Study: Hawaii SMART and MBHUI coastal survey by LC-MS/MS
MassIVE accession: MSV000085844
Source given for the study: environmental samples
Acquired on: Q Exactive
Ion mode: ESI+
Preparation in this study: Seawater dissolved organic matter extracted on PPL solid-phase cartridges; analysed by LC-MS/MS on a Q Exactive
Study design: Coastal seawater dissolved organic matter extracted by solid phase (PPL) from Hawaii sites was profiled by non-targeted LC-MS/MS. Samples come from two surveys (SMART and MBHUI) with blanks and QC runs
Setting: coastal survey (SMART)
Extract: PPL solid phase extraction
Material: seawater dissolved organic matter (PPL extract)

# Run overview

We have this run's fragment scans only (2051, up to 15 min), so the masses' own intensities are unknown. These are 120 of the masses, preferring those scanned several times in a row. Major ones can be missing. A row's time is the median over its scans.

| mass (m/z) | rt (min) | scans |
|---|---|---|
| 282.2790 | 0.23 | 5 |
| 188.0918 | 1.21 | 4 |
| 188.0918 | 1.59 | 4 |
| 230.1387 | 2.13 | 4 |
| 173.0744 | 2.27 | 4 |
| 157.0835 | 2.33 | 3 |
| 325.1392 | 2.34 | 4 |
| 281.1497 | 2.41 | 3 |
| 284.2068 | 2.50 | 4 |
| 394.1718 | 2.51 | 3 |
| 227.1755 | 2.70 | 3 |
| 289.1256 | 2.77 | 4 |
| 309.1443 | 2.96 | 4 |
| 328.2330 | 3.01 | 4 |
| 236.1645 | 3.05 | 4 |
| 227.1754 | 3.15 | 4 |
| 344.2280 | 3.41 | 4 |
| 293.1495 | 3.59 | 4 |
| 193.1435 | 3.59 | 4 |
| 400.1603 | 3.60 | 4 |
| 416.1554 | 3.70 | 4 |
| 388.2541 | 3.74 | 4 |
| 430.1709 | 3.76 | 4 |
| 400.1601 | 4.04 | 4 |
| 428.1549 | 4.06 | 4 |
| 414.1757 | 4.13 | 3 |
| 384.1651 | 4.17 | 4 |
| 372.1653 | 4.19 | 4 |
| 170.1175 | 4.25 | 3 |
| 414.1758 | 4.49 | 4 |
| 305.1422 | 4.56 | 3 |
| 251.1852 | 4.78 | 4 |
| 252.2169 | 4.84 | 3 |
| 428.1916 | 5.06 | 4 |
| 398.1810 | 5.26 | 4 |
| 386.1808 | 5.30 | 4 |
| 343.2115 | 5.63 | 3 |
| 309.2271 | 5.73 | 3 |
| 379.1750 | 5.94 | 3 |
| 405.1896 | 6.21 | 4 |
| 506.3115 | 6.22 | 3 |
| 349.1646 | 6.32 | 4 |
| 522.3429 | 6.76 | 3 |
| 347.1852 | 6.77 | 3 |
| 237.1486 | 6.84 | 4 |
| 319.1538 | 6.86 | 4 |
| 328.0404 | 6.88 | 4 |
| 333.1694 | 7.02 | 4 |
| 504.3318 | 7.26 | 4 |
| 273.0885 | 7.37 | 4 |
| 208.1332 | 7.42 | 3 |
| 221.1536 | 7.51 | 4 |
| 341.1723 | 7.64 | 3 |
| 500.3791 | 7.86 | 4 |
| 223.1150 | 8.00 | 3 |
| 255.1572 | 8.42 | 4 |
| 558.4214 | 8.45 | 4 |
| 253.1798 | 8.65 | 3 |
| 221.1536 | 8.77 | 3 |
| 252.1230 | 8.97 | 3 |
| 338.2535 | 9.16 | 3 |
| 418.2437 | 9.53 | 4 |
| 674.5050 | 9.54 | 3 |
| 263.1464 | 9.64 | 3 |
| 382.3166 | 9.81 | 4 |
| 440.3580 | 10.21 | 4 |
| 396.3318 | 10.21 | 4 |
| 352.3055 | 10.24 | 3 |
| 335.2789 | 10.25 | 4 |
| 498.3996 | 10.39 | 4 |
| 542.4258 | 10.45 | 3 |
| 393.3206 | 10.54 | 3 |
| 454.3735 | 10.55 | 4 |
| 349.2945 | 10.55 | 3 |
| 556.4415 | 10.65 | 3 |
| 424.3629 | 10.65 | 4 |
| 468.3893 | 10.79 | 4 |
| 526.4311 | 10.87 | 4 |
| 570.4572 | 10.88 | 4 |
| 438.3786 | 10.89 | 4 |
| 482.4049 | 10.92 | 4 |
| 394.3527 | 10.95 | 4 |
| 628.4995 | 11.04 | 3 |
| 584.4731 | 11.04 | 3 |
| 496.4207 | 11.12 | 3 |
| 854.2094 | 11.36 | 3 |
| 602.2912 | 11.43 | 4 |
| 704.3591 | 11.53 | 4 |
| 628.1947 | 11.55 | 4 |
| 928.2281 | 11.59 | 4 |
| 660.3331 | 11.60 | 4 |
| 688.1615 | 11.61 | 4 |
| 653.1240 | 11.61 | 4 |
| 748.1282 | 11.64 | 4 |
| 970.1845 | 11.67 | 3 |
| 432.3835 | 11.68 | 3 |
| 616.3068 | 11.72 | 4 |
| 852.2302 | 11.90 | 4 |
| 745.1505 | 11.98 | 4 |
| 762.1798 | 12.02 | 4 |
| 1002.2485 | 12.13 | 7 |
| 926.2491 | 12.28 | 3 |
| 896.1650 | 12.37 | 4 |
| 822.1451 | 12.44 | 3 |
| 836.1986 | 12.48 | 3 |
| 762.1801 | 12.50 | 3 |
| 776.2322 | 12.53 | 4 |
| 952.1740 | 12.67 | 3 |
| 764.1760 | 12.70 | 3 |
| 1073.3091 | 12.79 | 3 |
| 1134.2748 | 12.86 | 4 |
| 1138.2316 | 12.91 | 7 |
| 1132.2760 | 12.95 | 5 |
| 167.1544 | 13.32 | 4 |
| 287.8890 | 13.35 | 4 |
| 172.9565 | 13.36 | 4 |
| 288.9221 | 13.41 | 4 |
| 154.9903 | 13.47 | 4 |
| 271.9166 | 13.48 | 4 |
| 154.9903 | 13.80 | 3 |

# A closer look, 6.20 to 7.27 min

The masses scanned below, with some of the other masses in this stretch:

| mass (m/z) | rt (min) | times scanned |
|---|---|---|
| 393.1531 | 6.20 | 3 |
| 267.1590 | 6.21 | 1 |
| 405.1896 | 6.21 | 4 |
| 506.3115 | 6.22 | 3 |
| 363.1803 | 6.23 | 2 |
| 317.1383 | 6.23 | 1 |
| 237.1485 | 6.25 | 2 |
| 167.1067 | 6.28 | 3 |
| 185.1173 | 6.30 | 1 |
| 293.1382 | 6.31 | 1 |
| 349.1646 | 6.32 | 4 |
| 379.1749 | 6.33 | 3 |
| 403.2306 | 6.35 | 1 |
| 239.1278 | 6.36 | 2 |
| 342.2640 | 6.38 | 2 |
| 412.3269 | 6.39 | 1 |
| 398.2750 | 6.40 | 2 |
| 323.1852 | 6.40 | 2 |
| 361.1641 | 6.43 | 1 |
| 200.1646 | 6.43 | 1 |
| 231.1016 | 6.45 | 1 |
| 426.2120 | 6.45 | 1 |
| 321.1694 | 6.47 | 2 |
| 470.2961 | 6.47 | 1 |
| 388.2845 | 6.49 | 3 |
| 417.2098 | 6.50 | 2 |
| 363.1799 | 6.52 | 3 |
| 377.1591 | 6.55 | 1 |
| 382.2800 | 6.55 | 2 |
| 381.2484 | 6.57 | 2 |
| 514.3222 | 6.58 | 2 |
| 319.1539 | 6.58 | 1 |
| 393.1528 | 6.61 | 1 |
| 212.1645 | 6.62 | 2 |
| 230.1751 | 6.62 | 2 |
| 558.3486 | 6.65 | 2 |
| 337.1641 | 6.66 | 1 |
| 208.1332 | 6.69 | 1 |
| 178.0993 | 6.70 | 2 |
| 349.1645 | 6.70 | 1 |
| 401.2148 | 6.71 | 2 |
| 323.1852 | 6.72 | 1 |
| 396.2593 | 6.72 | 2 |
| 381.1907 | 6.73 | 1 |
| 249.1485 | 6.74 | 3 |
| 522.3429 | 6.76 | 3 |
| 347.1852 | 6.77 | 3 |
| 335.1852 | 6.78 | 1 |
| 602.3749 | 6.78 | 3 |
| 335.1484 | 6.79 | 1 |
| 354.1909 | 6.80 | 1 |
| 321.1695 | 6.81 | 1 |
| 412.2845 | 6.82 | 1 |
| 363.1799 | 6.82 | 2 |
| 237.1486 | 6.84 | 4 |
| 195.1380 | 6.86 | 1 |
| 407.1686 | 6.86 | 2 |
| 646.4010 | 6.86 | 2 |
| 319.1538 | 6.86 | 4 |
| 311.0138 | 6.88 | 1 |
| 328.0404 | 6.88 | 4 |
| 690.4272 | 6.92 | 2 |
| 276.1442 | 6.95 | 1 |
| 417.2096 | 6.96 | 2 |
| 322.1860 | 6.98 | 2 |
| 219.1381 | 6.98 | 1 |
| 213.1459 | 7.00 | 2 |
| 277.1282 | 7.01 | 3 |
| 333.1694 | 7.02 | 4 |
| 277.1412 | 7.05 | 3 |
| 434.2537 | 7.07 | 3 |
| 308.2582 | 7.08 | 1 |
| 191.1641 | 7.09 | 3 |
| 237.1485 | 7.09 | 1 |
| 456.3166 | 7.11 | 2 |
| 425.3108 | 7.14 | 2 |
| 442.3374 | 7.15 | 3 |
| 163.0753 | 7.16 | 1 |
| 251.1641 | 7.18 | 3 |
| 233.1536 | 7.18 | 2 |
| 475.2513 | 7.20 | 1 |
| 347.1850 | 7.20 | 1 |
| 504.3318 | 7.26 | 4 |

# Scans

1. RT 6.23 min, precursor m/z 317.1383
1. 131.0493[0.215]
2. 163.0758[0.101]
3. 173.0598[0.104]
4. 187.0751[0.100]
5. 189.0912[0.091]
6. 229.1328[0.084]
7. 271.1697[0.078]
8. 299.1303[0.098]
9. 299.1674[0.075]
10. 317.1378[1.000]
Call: Ion formula C18H21O5+; adduct and structure open.
Assigned peaks:
- 317.1378: C18H21O5+ (precursor)
- 189.0912: C12H13O2+ loss of C6H8O3
- 187.0751: C12H11O2+ loss of C6H10O3
- 173.0598: C11H9O2+ loss of C7H12O3
- 163.0758: C10H11O2+ loss of C8H10O3
- 131.0493: C9H7O+ loss of C9H14O4

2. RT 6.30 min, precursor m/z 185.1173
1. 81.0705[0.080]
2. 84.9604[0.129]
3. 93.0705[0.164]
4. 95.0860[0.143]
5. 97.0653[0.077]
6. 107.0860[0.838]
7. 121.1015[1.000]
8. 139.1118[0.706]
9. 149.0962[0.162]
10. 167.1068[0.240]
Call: Ion formula C10H17O3+; adduct and structure open.
Assigned peaks:
- 167.1068: C10H15O2+ loss of H2O
- 149.0962: C10H13O+ loss of 2 H2O
- 139.1118: C9H15O+ loss of CH2O2
- 121.1015: C9H13+ loss of CH2O2 + H2O
- 107.0860: C8H11+ loss of C2H6O3
- 97.0653: C6H9O+ loss of C4H8O2
- 95.0860: C7H11+ loss of C3H6O3
- 93.0705: C7H9+ loss of C3H8O3
- 81.0705: C6H9+ loss of C4H8O3

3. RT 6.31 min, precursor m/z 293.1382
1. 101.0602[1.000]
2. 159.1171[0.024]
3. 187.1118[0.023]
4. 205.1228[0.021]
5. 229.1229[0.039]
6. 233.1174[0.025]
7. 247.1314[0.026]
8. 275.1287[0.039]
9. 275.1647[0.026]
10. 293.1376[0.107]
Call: Ion formula C16H21O5+; adduct and structure open.
Assigned peaks:
- 293.1376: C16H21O5+ (precursor)
- 101.0602: C5H9O2+ loss of C11H12O3

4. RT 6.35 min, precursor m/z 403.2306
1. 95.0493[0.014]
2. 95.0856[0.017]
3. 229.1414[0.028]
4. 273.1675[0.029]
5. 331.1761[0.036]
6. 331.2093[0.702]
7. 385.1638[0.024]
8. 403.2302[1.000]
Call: Ion C18H36NaO8+, likely [M+Na]+ of C18H36O8; structure open. Likely class: Carboxylic acids and derivatives.
Assigned peaks:
- 403.2302: C18H36NaO8+ (precursor)
- 331.2093: C15H32NaO6+ loss of C3H4O2
- 273.1675: C12H26NaO5+ loss of C6H10O3
Chance of each structure for C18H36O8 [M+Na]+:
- CCC(C)COCCOCCOCCOCCOCCOCCC(=O)O, p=0.27
- CCCCCOCCOCCOCCOCCOCCOCCC(=O)O, p=0.22
- CC(O)COC(C)COC(C)COC(C)COC(C)COCCC(=O)O, p=0.05
- not listed, p=0.46

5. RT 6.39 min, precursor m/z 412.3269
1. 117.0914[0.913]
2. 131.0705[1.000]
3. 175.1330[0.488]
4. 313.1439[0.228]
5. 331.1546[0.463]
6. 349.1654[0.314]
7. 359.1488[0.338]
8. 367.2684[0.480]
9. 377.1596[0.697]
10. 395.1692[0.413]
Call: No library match. No confident formula. Fragments with one fitting formula: 131.0705 C6H11O3+, 117.0914 C6H13O2+.

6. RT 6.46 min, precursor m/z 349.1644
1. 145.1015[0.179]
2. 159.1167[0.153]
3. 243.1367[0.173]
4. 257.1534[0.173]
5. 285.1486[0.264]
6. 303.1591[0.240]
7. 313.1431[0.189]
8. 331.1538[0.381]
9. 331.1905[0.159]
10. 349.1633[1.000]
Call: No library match. No confident formula. Neutral losses: H2O to 331.1538, CH2O2 to 303.1591, CH2O2 + H2O to 285.1486. Fragments with one fitting formula: 145.1015 C11H13+.

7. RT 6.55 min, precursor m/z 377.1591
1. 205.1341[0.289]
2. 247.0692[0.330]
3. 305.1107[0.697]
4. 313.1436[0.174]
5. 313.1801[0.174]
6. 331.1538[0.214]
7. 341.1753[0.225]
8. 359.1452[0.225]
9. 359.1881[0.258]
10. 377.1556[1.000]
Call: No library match. No confident formula. Neutral losses: CH2O2 to 331.1538, CH2O2 + H2O to 313.1436.

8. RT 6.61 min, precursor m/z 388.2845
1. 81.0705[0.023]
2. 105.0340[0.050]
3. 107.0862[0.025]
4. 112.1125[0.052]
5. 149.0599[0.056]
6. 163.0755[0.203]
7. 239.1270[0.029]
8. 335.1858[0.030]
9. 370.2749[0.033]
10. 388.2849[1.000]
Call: Ion formula C24H38NO3+; adduct and structure open.
Assigned peaks:
- 388.2849: C24H38NO3+ (precursor)
- 370.2749: C24H36NO2+ loss of H2O
- 163.0755: C10H11O2+
- 149.0599: C9H9O2+
- 112.1125: C7H14N+
- 107.0862: C8H11+
- 105.0340: C7H5O+
- 81.0705: C6H9+

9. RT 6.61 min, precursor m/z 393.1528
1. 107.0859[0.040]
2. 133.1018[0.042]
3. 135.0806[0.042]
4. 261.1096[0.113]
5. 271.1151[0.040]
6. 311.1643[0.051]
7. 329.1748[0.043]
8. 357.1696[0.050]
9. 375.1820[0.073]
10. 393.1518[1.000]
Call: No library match. No confident formula. Fragments with one fitting formula: 135.0806 C9H11O+, 133.1018 C10H13+, 107.0859 C8H11+.

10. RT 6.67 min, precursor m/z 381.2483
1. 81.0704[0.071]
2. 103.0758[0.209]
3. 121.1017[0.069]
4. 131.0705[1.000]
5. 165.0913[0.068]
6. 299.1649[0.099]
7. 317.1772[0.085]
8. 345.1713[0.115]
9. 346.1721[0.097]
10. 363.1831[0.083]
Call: Ion formula probably C18H37O8+.
Assigned peaks:
- 165.0913: C10H13O2+
- 131.0705: C6H11O3+
- 121.1017: C9H13+
- 103.0758: C5H11O2+
- 81.0704: C6H9+

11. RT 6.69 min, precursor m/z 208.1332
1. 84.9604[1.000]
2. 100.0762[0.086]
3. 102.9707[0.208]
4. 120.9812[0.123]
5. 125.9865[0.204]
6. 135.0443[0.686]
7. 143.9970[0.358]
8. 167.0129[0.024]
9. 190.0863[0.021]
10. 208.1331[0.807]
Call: Ion formula C12H18NO2+; adduct and structure open. Some main peaks are unassigned, so the spectrum may be mixed.

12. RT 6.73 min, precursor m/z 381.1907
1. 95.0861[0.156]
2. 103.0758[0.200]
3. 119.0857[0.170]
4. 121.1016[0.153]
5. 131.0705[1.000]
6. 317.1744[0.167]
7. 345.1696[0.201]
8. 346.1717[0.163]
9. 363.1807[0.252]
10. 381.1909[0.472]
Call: Ion C20H29O7+, likely [M+H]+ of C20H28O7; structure open.
Assigned peaks:
- 381.1909: C20H29O7+ (precursor)
- 363.1807: C20H27O6+ loss of H2O
- 345.1696: C20H25O5+ loss of 2 H2O
- 131.0705: C6H11O3+
- 121.1016: C9H13+
- 119.0857: C9H11+
- 103.0758: C5H11O2+
- 95.0861: C7H11+

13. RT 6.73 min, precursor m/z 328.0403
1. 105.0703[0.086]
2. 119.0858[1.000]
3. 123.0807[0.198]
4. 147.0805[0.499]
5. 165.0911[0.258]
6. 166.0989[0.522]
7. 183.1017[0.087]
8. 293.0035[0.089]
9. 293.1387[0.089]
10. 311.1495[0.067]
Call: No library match. Ranked ion formulas (unconfirmed): C14H15ClNO4S+, score 0.46. Fragments with one fitting formula: 123.0807 C8H11O+, 119.0858 C9H11+, 105.0703 C8H9+.

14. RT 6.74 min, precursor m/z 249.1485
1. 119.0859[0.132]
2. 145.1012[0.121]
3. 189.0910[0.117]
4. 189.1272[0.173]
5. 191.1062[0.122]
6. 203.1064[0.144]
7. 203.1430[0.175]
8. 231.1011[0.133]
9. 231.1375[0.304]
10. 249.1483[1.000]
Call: Ion C15H21O3+, likely [M+H]+ of C15H20O3; structure open. Likely class: Prenol lipids.
Assigned peaks:
- 249.1483: C15H21O3+ (precursor)
- 203.1430: C14H19O+ loss of CH2O2
- 203.1064: C13H15O2+ loss of C2H6O
- 189.1272: C13H17O+ loss of C2H4O2
- 189.0910: C12H13O2+ loss of C3H8O
- 145.1012: C11H13+ loss of C4H8O3
- 119.0859: C9H11+ loss of C6H10O3

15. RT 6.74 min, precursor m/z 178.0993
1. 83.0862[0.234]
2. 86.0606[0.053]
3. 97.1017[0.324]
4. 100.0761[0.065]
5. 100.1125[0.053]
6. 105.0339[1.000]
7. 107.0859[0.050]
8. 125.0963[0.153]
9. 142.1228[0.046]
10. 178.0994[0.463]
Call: [M+H]+ of C8H16ClNO; best candidate, uncertain: 8-chlorooctanamide, NC(=O)CCCCCCCCl.
Assigned peaks:
- 178.0994: C8H17ClNO+ (precursor)
- 142.1228: C8H16NO+ loss of HCl
- 100.1125: C6H14N+ loss of C2H3ClO
- 100.0761: C5H10NO+ loss of C3H7Cl
- 97.1017: C7H13+ loss of CH4ClNO
- 86.0606: C4H8NO+ loss of C4H9Cl
- 83.0862: C6H11+ loss of C2H6ClNO
Chance of each structure for C8H16ClNO [M+H]+:
- 8-chlorooctanamide, NC(=O)CCCCCCCCl, p=0.57
- not listed, p=0.43

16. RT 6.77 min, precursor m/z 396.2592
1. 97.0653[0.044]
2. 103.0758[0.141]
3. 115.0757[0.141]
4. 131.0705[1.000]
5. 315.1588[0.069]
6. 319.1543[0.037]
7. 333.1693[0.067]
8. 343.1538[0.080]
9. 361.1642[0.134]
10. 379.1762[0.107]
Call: Ion formula probably C18H38NO8+.
Assigned peaks:
- 131.0705: C6H11O3+
- 115.0757: C6H11O2+
- 103.0758: C5H11O2+
- 97.0653: C6H9O+

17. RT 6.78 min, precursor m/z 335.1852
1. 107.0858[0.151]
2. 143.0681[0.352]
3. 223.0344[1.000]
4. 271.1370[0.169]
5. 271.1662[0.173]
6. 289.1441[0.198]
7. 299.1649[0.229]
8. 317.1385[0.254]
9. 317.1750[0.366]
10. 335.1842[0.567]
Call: Ion formula C19H27O5+; adduct and structure open.
Assigned peaks:
- 335.1842: C19H27O5+ (precursor)
- 317.1750: C19H25O4+ loss of H2O
- 299.1649: C19H23O3+ loss of 2 H2O
- 289.1441: C17H21O4+ loss of C2H6O
- 107.0858: C8H11+

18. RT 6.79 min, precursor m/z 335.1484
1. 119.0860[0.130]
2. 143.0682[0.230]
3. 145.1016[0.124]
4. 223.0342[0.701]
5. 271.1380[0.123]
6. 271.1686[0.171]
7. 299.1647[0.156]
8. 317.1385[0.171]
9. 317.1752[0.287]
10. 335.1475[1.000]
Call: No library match. No confident formula. Neutral losses: H2O to 317.1385. Fragments with one fitting formula: 145.1016 C11H13+, 119.0860 C9H11+.

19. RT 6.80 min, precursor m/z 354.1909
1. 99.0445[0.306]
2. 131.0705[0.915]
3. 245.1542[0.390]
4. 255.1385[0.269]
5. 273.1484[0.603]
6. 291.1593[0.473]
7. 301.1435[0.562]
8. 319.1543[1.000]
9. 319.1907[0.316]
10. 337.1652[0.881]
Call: Ion C18H28NO6+, likely [M+NH4]+ of C18H24O6; structure open.
Assigned peaks:
- 337.1652: C18H25O6+ loss of NH3
- 319.1543: C18H23O5+ loss of H2O + NH3
- 301.1435: C18H21O4+ loss of 2 H2O + NH3
- 291.1593: C17H23O4+ loss of CH5NO2
- 273.1484: C17H21O3+
- 255.1385: C17H19O2+
- 245.1542: C16H21O2+ loss of C2H7NO4
- 131.0705: C6H11O3+
- 99.0445: C5H7O2+

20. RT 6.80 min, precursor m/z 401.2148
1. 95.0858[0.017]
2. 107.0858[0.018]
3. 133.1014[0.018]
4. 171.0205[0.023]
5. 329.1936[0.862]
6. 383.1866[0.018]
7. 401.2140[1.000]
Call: Ion formula probably C18H34NaO8+.
Assigned peaks:
- 401.2140: C18H34NaO8+ (precursor)
- 329.1936: C15H30NaO6+ loss of C3H4O2
Chance of each structure for C18H34O8 [M+Na]+:
- CCCCCCC(=O)OCCOCCOCCOCCOCCC(=O)O, p=0.23
- C=CC(=O)OCCOCCOCCOCCOCCOCCOCCC, p=0.05
- not listed, p=0.72

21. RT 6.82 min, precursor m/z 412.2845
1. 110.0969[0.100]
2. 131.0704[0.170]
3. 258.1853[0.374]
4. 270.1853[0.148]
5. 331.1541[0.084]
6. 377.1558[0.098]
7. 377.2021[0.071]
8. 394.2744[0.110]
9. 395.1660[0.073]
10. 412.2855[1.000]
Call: Ion formula C26H38NO3+; adduct and structure open.
Assigned peaks:
- 412.2855: C26H38NO3+ (precursor)
- 394.2744: C26H36NO2+ loss of H2O
- 270.1853: C18H24NO+ loss of C8H14O2
- 258.1853: C17H24NO+ loss of C9H14O2
- 131.0704: C6H11O3+
- 110.0969: C7H12N+

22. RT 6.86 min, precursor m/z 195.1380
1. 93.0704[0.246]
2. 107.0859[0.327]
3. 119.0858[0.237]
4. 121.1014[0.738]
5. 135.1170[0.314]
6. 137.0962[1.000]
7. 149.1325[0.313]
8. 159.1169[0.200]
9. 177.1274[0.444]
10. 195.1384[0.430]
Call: Ion formula C12H19O2+; adduct and structure open. Possibly formed in the source.
Assigned peaks:
- 195.1384: C12H19O2+ (precursor)
- 177.1274: C12H17O+ loss of H2O
- 159.1169: C12H15+ loss of 2 H2O
- 149.1325: C11H17+ loss of CH2O2
- 137.0962: C9H13O+ loss of C3H6O
- 135.1170: C10H15+ loss of C2H4O2
- 121.1014: C9H13+ loss of C3H6O2
- 119.0858: C9H11+ loss of C3H8O2
- 107.0859: C8H11+ loss of C4H8O2
- 93.0704: C7H9+ loss of C5H10O2

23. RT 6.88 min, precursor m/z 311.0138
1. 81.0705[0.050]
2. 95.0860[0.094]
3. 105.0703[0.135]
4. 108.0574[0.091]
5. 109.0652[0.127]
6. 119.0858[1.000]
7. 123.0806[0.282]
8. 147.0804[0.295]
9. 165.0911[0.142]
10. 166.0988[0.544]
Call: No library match. No confident formula. Fragments with one fitting formula: 109.0652 C7H9O+, 105.0703 C8H9+, 95.0860 C7H11+, 81.0705 C6H9+.

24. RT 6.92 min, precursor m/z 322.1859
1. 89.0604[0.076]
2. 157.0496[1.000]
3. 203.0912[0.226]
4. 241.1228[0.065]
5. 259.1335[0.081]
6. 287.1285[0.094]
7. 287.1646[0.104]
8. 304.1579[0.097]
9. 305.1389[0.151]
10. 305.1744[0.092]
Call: Ion C14H28NO7+, likely [M+NH4]+ of C14H24O7; structure open.
Assigned peaks:
- 203.0912: C9H15O5+ loss of C5H13NO2
- 157.0496: C7H9O4+
- 89.0604: C4H9O2+

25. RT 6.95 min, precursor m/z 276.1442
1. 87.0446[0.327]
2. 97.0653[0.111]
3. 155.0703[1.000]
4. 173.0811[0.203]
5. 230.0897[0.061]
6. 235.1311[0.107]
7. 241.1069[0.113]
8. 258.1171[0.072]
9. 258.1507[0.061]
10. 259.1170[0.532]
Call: Ion C12H22NO6+, likely [M+NH4]+ of C12H18O6; structure open.
Assigned peaks:
- 241.1069: C12H17O5+ loss of H2O + NH3
- 173.0811: C8H13O4+ loss of C4H9NO2
- 155.0703: C8H11O3+ loss of C4H11NO3
- 97.0653: C6H9O+ loss of C6H13NO5
- 87.0446: C4H7O2+ loss of C8H15NO4
Chance of each structure for C12H18O6 [M+NH4]+:
- 4,8,12-trimethyl-1,5,9-trioxacyclododecane-2,6,10-trione, CC1CC(=O)OC(C)CC(=O)OC(C)CC(=O)O1, p=0.48
- 3,8,12-trimethyl-1,5,9-trioxacyclododecane-2,6,10-trione, CC1CC(=O)OCC(C)C(=O)OC(C)CC(=O)O1, p=0.06
- 3-(3-but-3-enoyloxybutanoyloxy)butanoic acid, C=CCC(=O)OC(C)CC(=O)OC(C)CC(=O)O, p=0.03
- not listed, p=0.43

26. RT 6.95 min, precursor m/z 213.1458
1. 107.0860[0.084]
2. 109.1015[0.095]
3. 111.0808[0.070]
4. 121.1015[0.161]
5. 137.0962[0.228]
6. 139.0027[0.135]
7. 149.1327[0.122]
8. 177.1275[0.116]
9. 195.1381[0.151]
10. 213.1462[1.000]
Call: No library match. No confident formula. Fragments with one fitting formula: 137.0962 C9H13O+.

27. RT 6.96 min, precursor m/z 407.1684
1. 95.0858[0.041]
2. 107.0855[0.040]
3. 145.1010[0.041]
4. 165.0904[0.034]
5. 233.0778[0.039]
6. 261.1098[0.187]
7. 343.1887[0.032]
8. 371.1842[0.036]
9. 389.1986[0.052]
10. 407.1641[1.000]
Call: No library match. No confident formula. Fragments with one fitting formula: 107.0855 C8H11+, 95.0858 C7H11+.

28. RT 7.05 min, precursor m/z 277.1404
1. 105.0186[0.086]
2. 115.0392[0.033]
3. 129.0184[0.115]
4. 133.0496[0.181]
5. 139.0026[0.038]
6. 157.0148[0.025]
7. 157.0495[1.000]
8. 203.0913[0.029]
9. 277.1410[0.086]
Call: Ion formula probably C14H22NaO4+. This scan alone may not settle the call.
Assigned peaks:
- 277.1410: C14H22NaO4+ (precursor)
- 157.0495: C7H9O4+ loss of C7H13Na
- 133.0496: C5H9O4+ loss of C9H13Na
- 129.0184: C5H5O4+ loss of C9H17Na
- 105.0186: C3H5O4+ loss of C11H17Na

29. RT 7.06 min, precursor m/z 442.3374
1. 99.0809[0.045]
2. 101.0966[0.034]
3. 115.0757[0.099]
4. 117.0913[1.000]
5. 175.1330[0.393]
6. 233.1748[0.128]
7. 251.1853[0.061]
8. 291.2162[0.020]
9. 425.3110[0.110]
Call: [M+NH4]+ of C21H44O8, probably PPG (7), CC(O)COC(C)COC(C)COC(C)COC(C)COC(C)COC(C)CO. Likely class: Organooxygen compounds.
Assigned peaks:
- 425.3110: C21H45O8+ loss of NH3
- 251.1853: C12H27O5+ loss of C9H21NO3
- 233.1748: C12H25O4+
- 175.1330: C9H19O3+
- 117.0913: C6H13O2+
- 115.0757: C6H11O2+
- 99.0809: C6H11O+
Chance of each structure for C21H44O8 [M+NH4]+:
- PPG (7), CC(O)COC(C)COC(C)COC(C)COC(C)COC(C)COC(C)CO, p=0.76
- CC(O)COCC(C)OCC(C)OCC(C)OCC(C)OCC(C)OCC(C)O, p=0.04
- not listed, p=0.20

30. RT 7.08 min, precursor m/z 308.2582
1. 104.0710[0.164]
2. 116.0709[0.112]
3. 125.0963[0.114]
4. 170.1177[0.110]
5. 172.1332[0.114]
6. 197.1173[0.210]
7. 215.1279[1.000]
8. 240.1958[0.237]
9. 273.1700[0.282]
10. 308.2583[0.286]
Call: Ion formula C19H34NO2+; adduct and structure open. This scan alone may not settle the call. Some main peaks are unassigned, so the spectrum may be mixed.

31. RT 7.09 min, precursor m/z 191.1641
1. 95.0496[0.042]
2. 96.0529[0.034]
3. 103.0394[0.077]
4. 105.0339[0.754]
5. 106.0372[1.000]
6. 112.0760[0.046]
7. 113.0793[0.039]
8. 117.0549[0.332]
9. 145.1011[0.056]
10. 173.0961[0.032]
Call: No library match. No confident formula.

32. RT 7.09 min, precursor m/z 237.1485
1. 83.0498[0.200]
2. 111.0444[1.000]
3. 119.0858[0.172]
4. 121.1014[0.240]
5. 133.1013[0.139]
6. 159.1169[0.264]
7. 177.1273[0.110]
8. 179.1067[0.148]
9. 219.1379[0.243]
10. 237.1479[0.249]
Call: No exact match. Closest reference: 7-methylidene-10-oxo-4-propan-2-ylundec-5-enoic acid, C=C(C=CC(CCC(=O)O)C(C)C)CCC(C)=O ([M+H]+ 253.1798), shifted by -16.0313 (-CH4). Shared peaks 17, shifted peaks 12. That gives C14H20O3 ([M+H]+). The link is tentative.
Assigned peaks:
- 237.1479: C14H21O3+ (precursor)
- 219.1379: C14H19O2+ loss of H2O
- 179.1067: C11H15O2+ loss of C3H6O
- 177.1273: C12H17O+ loss of C2H4O2
- 159.1169: C12H15+ loss of C2H6O3
- 133.1013: C10H13+ loss of C4H8O3
- 121.1014: C9H13+ loss of C5H8O3
- 119.0858: C9H11+ loss of C5H10O3
- 111.0444: C6H7O2+ loss of C8H14O

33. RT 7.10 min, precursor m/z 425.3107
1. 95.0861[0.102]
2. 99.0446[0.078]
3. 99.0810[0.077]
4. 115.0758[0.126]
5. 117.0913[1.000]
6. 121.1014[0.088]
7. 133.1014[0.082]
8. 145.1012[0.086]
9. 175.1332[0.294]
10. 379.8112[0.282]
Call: Comes out with scan 29, and together they fit one molecule, C21H44O8, as [M+NH4]+ there and [M+H]+ here. [M+H]+ of C21H44O8; probably PPG (7), CC(O)COC(C)COC(C)COC(C)COC(C)COC(C)COC(C)CO or a near isomer. Likely class: Organooxygen compounds.
Assigned peaks:
- 175.1332: C9H19O3+
- 145.1012: C11H13+
- 133.1014: C10H13+
- 121.1014: C9H13+
- 117.0913: C6H13O2+
- 115.0758: C6H11O2+
- 99.0810: C6H11O+
- 99.0446: C5H7O2+
- 95.0861: C7H11+
Chance of each structure for C21H44O8 [M+H]+:
- PPG (7), CC(O)COC(C)COC(C)COC(C)COC(C)COC(C)COC(C)CO, p=0.29
- CC(O)COCC(C)OCC(C)OCC(C)OCC(C)OCC(C)OCC(C)O, p=0.05
- OCCCOCCCOCCCOCCCOCCCOCCCOCCCO, p=0.04
- not listed, p=0.62

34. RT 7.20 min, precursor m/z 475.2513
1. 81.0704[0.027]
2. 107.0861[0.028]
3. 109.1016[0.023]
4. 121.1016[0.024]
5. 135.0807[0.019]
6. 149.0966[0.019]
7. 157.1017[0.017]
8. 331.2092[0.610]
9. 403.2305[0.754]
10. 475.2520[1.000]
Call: Ion C21H40NaO10+, likely [M+Na]+ of C21H40O10; structure open.
Assigned peaks:
- 475.2520: C21H40NaO10+ (precursor)
- 403.2305: C18H36NaO8+ loss of C3H4O2
- 331.2092: C15H32NaO6+ loss of C6H8O4

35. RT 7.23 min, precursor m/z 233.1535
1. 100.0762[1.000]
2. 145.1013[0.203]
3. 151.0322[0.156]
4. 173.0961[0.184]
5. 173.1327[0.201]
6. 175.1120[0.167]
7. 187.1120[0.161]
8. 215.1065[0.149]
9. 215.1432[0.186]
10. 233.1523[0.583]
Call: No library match. No confident formula. Neutral losses: H2O to 215.1432, C2H6O to 187.1120, C2H4O2 to 173.1327. Fragments with one fitting formula: 173.1327 C13H17+, 145.1013 C11H13+.

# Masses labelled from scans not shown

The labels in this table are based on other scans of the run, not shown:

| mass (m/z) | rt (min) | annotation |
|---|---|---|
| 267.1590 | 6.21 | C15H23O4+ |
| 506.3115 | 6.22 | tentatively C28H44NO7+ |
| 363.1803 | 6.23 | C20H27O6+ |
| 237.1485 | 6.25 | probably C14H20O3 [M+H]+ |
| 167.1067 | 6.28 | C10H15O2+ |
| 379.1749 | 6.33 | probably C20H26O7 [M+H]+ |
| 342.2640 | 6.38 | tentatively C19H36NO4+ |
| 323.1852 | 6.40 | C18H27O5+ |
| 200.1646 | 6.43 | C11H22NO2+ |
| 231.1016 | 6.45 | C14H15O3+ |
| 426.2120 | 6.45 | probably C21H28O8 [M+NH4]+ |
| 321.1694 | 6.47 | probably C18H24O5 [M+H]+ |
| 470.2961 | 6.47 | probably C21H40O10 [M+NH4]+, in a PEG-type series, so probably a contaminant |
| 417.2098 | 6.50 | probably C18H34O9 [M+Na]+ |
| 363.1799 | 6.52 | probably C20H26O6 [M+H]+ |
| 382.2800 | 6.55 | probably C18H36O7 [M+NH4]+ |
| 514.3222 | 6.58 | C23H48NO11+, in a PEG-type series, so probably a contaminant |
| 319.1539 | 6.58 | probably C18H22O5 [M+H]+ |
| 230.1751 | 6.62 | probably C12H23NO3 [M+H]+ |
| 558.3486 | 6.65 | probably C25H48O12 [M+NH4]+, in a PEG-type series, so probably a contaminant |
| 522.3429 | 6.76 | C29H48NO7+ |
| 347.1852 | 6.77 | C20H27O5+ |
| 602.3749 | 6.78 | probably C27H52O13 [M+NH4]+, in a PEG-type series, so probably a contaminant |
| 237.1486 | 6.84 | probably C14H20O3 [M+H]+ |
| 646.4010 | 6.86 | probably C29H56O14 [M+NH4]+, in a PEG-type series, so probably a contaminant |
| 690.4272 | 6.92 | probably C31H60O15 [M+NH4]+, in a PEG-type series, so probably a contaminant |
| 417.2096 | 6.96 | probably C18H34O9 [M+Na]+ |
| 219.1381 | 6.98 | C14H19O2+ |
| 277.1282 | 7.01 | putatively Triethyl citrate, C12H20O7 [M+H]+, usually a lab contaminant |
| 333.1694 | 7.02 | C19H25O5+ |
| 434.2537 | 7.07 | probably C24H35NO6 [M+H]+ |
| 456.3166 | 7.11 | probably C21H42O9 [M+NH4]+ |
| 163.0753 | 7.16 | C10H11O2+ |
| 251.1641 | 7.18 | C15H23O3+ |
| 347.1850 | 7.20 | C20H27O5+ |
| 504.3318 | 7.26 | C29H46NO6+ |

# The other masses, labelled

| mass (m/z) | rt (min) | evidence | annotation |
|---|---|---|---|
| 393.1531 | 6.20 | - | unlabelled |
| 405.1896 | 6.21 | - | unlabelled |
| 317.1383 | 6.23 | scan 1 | C18H21O5+ |
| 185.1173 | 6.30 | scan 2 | C10H17O3+ |
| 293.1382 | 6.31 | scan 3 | C16H21O5+ |
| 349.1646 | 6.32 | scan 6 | unlabelled |
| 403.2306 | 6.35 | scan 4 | probably C18H36O8 [M+Na]+ |
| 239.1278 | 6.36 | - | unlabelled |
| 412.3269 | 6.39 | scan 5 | unlabelled |
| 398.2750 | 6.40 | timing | probably [M+NH4]+ of the molecule that gives 403.2306 (C18H36O8) |
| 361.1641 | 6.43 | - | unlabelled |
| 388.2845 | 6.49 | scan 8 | C24H38NO3+ |
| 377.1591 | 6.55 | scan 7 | unlabelled |
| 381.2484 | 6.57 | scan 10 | tentatively C18H37O8+ |
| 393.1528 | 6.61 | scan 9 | unlabelled |
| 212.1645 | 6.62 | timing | probably [M+H-H2O]+ of the molecule that gives 230.1751 (C12H23NO3) |
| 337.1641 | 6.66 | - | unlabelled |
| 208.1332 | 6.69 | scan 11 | probably C12H18NO2+ (the spectrum may be mixed) |
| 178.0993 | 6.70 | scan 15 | tentatively 8-chlorooctanamide, C8H16ClNO [M+H]+ |
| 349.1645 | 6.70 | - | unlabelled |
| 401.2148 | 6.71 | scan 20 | tentatively C18H34NaO8+ |
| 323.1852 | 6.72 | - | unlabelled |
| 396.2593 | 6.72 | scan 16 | tentatively C18H38NO8+ |
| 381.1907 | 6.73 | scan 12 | probably C20H28O7 [M+H]+ |
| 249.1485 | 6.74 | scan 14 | probably C15H20O3 [M+H]+ |
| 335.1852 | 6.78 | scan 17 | C19H27O5+ |
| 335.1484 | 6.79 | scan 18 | unlabelled |
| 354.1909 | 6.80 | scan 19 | probably C18H24O6 [M+NH4]+ |
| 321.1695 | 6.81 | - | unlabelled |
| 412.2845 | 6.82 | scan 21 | C26H38NO3+ |
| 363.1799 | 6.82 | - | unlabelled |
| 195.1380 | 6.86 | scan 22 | C12H19O2+ |
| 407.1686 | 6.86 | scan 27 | unlabelled |
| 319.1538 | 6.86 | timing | probably [M+H-H2O]+ of the molecule that gives 354.1909 (C18H24O6) |
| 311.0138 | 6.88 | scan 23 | unlabelled |
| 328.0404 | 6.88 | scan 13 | unlabelled |
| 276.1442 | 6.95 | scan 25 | probably C12H18O6 [M+NH4]+ |
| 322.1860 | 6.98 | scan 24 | probably C14H24O7 [M+NH4]+ |
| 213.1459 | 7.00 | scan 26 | unlabelled |
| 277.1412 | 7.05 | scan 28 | tentatively C14H22NaO4+ |
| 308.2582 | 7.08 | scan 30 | probably C19H34NO2+ (the spectrum may be mixed) |
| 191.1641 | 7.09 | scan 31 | unlabelled |
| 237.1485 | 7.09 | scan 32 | probably C14H20O3 [M+H]+ |
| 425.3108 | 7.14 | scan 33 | likely PPG (7) or an isomer, C21H44O8 [M+H]+, usually a lab contaminant |
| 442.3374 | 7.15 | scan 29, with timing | probably [M+NH4]+ of the molecule that gives 425.3108 (likely PPG (7) or an isomer), usually a lab contaminant |
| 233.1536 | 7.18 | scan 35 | unlabelled |
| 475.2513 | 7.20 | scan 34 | probably C21H40O10 [M+Na]+ |

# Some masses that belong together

- At 6.35 min, 2 masses probably come from one molecule, C18H36O8: 403.2306 [M+Na]+ and 398.2750 [M+NH4]+.
- At 6.62 min, 2 masses probably come from one molecule, C12H23NO3: 230.1751 [M+H]+ and 212.1645 [M+H-H2O]+.
- At 6.80 min, 2 masses probably come from one molecule, C18H24O6: 354.1909 [M+NH4]+ and 319.1538 [M+H-H2O]+.
- At 7.14 min, 2 masses probably come from one molecule, likely PPG (7) or an isomer (C21H44O8), usually a lab contaminant: 425.3108 [M+H]+ and 442.3374 [M+NH4]+.